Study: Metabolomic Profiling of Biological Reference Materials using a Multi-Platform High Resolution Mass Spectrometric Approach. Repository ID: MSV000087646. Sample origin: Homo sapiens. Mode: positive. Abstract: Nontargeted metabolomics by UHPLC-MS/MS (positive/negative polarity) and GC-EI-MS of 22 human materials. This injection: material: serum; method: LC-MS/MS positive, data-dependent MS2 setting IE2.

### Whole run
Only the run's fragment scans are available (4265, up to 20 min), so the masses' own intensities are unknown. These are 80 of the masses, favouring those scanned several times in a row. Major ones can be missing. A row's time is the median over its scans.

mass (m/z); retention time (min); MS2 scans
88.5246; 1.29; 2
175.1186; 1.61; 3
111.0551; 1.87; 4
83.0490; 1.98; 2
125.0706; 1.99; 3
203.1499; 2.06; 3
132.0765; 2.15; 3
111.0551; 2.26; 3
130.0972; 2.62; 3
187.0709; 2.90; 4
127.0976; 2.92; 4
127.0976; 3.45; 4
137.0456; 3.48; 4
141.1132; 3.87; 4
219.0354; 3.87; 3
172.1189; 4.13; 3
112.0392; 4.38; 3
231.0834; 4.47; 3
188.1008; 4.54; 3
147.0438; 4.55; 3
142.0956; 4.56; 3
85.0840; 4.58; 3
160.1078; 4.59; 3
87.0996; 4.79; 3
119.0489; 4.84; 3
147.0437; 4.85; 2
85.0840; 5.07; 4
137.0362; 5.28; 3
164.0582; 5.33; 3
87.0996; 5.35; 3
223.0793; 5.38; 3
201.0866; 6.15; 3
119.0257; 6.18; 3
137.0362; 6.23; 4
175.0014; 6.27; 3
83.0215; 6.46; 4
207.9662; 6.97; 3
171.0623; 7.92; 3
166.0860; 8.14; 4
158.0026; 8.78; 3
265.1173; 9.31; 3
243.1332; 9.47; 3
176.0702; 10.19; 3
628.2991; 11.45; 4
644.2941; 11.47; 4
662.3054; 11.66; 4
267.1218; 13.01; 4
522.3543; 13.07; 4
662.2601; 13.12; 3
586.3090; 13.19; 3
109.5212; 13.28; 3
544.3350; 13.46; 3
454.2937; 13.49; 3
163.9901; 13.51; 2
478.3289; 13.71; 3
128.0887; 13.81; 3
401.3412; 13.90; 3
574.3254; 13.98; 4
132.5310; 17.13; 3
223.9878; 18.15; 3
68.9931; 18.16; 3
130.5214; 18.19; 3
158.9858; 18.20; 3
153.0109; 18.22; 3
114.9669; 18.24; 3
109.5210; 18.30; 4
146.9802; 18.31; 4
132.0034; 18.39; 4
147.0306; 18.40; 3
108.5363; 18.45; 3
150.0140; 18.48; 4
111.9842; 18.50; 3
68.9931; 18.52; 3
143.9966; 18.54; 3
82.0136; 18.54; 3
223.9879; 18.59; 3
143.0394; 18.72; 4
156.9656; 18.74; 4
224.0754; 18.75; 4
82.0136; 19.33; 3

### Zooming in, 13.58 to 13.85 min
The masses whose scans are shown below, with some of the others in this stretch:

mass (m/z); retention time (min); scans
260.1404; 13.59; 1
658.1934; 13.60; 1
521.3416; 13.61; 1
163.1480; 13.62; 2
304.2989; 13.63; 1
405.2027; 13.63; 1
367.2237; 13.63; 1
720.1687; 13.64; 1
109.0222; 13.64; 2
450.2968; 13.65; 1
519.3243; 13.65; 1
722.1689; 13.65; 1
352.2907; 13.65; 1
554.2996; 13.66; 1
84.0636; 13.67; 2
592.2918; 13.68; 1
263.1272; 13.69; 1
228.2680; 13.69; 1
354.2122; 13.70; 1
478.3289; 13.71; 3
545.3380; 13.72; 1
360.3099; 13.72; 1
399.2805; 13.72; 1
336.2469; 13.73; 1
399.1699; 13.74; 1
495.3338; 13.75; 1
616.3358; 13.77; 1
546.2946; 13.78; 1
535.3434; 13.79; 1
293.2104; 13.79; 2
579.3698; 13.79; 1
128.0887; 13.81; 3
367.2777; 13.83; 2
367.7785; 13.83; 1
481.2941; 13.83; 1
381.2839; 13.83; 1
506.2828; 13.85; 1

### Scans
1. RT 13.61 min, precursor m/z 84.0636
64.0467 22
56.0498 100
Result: Ion C4H7N2+, likely [M+H]+ of C4H6N2; structure open. What was isolated is the M+1 isotope of that ion.

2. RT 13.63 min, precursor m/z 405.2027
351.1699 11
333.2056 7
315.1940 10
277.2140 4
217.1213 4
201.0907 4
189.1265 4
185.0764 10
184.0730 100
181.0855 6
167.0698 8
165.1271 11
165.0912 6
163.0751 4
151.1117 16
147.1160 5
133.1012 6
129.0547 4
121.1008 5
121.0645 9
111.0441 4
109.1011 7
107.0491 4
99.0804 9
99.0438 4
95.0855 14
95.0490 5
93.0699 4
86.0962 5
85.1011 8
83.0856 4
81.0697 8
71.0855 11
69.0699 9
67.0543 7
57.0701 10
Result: By mass alone: 165.1271 C11H17O+, 165.0912 C10H13O2+, 151.1117 C10H15O+, 133.1012 C10H13+, 121.0645 C8H9O+, 109.1011 C8H13+, 99.0804 C6H11O+, 95.0855 C7H11+, 86.0962 C5H12N+, 85.1011 C6H13+, 81.0697 C6H9+, 71.0855 C5H11+, 69.0699 C5H9+, 67.0543 C5H7+, 57.0701 C4H9+. Ranked ion formulas (unconfirmed): C24H30NaO4+, score 0.11. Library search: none.

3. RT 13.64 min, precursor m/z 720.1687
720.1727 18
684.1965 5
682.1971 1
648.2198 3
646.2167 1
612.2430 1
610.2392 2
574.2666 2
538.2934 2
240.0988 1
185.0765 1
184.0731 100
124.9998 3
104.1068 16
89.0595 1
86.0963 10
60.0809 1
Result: By mass alone: 104.1068 C5H14NO+, 86.0963 C5H12N+. Commonly read as 104.1068 (choline), though other structures fit. No formula scored well. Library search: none.

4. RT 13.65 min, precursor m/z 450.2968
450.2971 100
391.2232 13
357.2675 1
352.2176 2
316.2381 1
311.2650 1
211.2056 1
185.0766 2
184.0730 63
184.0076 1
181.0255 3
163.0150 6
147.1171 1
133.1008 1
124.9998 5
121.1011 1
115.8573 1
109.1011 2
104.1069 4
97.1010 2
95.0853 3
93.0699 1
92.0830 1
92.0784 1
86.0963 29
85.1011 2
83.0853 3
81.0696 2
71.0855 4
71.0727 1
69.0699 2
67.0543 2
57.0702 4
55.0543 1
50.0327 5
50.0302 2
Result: A weak lead: LPC 14:0, C22H46NO7P, [M+H-H2O]+.
Peaks: 57.0702 C4H9+; 71.0855 C5H11+; 83.0853 C6H11+; 86.0963 C5H12N+; 95.0853 C7H11+; 104.1069 C5H14NO+; 124.9998 C2H6O4P+; 163.0150 C5H8O4P+; 181.0255 C5H10O5P+; 184.0730 C5H15NO4P+; 391.2232 C19H36O6P+ (loss of C3H9N); 450.2971 C22H45NO6P+ (precursor)

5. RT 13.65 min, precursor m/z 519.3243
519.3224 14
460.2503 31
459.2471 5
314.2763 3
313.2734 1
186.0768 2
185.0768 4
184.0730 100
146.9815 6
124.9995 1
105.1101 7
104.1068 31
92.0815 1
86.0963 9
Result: Ion formula probably C24H50NNaO7P+. What was isolated is the M+1 isotope of that ion.

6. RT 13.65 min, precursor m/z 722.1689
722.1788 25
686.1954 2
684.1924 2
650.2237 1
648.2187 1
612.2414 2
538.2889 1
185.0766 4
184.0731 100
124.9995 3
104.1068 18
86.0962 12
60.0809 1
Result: By mass alone: 104.1068 C5H14NO+, 86.0962 C5H12N+. Commonly read as 104.1068 (choline), though other structures fit. No formula scored well. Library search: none.

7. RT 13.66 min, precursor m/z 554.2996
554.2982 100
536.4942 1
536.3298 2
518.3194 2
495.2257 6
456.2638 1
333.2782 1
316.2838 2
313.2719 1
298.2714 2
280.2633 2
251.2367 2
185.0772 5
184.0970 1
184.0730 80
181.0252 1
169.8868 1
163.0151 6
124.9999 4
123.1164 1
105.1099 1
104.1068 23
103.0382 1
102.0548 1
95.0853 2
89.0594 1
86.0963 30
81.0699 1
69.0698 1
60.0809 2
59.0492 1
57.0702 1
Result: By mass alone: 104.1068 C5H14NO+, 86.0963 C5H12N+. Commonly read as 104.1068 (choline), though other structures fit. No formula scored well. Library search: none.

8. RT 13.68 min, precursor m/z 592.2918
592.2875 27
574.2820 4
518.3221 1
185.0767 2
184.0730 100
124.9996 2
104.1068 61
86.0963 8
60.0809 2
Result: By mass alone: 104.1068 C5H14NO+, 86.0963 C5H12N+. Commonly read as 104.1068 (choline), though other structures fit. No formula scored well. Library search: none.

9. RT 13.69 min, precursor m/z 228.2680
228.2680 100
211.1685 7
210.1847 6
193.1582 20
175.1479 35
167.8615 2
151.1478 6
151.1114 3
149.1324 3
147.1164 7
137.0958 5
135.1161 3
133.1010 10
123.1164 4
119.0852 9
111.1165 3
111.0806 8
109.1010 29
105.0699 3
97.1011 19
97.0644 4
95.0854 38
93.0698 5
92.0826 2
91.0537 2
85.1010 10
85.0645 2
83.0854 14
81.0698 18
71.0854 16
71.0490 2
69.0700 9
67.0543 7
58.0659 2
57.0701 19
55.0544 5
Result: Ion formula C15H34N+; adduct and structure open.

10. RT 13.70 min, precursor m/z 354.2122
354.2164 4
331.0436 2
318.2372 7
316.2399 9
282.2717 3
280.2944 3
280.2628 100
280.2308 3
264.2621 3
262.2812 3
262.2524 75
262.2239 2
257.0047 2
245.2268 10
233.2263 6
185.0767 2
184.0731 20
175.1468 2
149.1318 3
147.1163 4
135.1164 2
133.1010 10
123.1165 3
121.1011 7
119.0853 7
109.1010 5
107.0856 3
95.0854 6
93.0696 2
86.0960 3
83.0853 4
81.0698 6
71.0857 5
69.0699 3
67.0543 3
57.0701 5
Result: By mass alone: 133.1010 C10H13+, 121.1011 C9H13+, 119.0853 C9H11+, 95.0854 C7H11+, 81.0698 C6H9+. No formula scored well. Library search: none.

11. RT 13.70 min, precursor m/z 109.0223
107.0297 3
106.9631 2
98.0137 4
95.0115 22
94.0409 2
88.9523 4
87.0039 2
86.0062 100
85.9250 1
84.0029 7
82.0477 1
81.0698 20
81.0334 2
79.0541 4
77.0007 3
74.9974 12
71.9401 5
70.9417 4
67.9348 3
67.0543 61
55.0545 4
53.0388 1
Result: No formula scored well. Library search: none.

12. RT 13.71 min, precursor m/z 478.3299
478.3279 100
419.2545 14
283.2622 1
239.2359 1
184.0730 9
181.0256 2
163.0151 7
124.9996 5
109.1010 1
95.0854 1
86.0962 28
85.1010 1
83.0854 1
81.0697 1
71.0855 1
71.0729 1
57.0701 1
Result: A weak lead: LPC 16:0, C24H50NO7P, [M+H-H2O]+.
Peaks: 57.0701 C4H9+; 86.0962 C5H12N+; 124.9996 C2H6O4P+; 163.0151 C5H8O4P+; 181.0256 C5H10O5P+; 184.0730 C5H15NO4P+; 419.2545 C21H40O6P+ (loss of C3H9N); 478.3279 C24H49NO6P+ (precursor)

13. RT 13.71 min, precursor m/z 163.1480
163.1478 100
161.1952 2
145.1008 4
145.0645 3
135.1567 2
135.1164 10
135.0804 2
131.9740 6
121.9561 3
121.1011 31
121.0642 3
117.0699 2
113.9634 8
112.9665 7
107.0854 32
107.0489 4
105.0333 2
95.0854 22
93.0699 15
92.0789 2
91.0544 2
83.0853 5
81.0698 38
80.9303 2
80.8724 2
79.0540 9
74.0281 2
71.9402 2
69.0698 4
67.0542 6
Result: Ion formula C12H19+; adduct and structure open.
Peaks: 67.0542 C5H7+ (loss of C7H12); 69.0698 C5H9+ (loss of C7H10); 79.0540 C6H7+ (loss of C6H12); 81.0698 C6H9+ (loss of C6H10); 83.0853 C6H11+ (loss of C6H8); 91.0544 C7H7+ (loss of C5H12); 93.0699 C7H9+ (loss of C5H10); 95.0854 C7H11+ (loss of C5H8); 107.0854 C8H11+ (loss of C4H8); 121.1011 C9H13+ (loss of C3H6); 135.1164 C10H15+ (loss of C2H4); 163.1478 C12H19+ (precursor)

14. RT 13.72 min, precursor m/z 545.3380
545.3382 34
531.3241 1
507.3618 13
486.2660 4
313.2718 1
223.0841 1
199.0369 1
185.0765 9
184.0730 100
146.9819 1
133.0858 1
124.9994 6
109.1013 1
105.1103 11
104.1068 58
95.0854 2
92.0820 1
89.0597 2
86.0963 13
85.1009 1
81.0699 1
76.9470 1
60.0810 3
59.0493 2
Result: By mass alone: 104.1068 C5H14NO+, 86.0963 C5H12N+. Commonly read as 104.1068 (choline), though other structures fit. No formula scored well. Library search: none.

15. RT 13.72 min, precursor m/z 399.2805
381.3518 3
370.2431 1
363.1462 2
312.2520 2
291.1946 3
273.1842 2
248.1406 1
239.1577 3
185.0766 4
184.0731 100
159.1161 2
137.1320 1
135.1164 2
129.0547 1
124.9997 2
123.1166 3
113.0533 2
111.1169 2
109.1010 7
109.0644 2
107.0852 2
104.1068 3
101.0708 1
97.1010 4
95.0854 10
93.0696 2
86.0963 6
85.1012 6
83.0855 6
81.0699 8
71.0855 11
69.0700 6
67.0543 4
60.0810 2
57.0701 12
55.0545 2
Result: By mass alone: 109.1010 C8H13+, 95.0854 C7H11+, 86.0963 C5H12N+, 85.1012 C6H13+, 83.0855 C6H11+, 81.0699 C6H9+, 71.0855 C5H11+, 69.0700 C5H9+, 57.0701 C4H9+. No formula scored well. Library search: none.

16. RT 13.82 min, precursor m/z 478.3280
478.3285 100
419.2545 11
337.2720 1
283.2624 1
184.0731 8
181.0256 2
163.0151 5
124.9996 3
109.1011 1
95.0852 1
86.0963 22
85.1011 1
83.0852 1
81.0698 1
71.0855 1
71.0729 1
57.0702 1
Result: Probably LPC 16:0, C24H50NO7P, as [M+H-H2O]+.
Peaks: 57.0702 C4H9+; 71.0855 C5H11+; 86.0963 C5H12N+; 95.0852 C7H11+; 124.9996 C2H6O4P+; 163.0151 C5H8O4P+; 181.0256 C5H10O5P+; 184.0731 C5H15NO4P+; 419.2545 C21H40O6P+ (loss of C3H9N); 478.3285 C24H49NO6P+ (precursor)

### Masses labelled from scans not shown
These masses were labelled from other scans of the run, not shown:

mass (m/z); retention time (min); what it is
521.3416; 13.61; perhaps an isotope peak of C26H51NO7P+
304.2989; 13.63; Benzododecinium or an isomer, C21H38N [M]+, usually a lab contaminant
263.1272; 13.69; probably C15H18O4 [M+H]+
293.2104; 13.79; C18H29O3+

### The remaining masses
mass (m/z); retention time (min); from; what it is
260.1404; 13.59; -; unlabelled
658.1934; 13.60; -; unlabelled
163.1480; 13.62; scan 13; C12H19+
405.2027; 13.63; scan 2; unlabelled
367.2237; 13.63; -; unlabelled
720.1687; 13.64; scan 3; unlabelled
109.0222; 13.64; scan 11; unlabelled
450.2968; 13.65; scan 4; tentatively LPC 14:0, C22H46NO7P [M+H-H2O]+
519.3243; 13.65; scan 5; perhaps an isotope peak of C24H50NNaO7P+
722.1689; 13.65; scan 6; unlabelled
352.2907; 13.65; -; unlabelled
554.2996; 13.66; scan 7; unlabelled
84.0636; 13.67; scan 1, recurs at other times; perhaps an isotope peak of C4H7N2+ (perhaps background, or a peak's tail)
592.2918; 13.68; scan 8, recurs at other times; unlabelled (perhaps background, or a peak's tail)
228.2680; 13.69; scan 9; probably C15H34N+
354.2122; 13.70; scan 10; unlabelled
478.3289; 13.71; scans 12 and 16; likely LPC 16:0, C24H50NO7P [M+H-H2O]+
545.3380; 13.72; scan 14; unlabelled
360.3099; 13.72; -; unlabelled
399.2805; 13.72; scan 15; unlabelled
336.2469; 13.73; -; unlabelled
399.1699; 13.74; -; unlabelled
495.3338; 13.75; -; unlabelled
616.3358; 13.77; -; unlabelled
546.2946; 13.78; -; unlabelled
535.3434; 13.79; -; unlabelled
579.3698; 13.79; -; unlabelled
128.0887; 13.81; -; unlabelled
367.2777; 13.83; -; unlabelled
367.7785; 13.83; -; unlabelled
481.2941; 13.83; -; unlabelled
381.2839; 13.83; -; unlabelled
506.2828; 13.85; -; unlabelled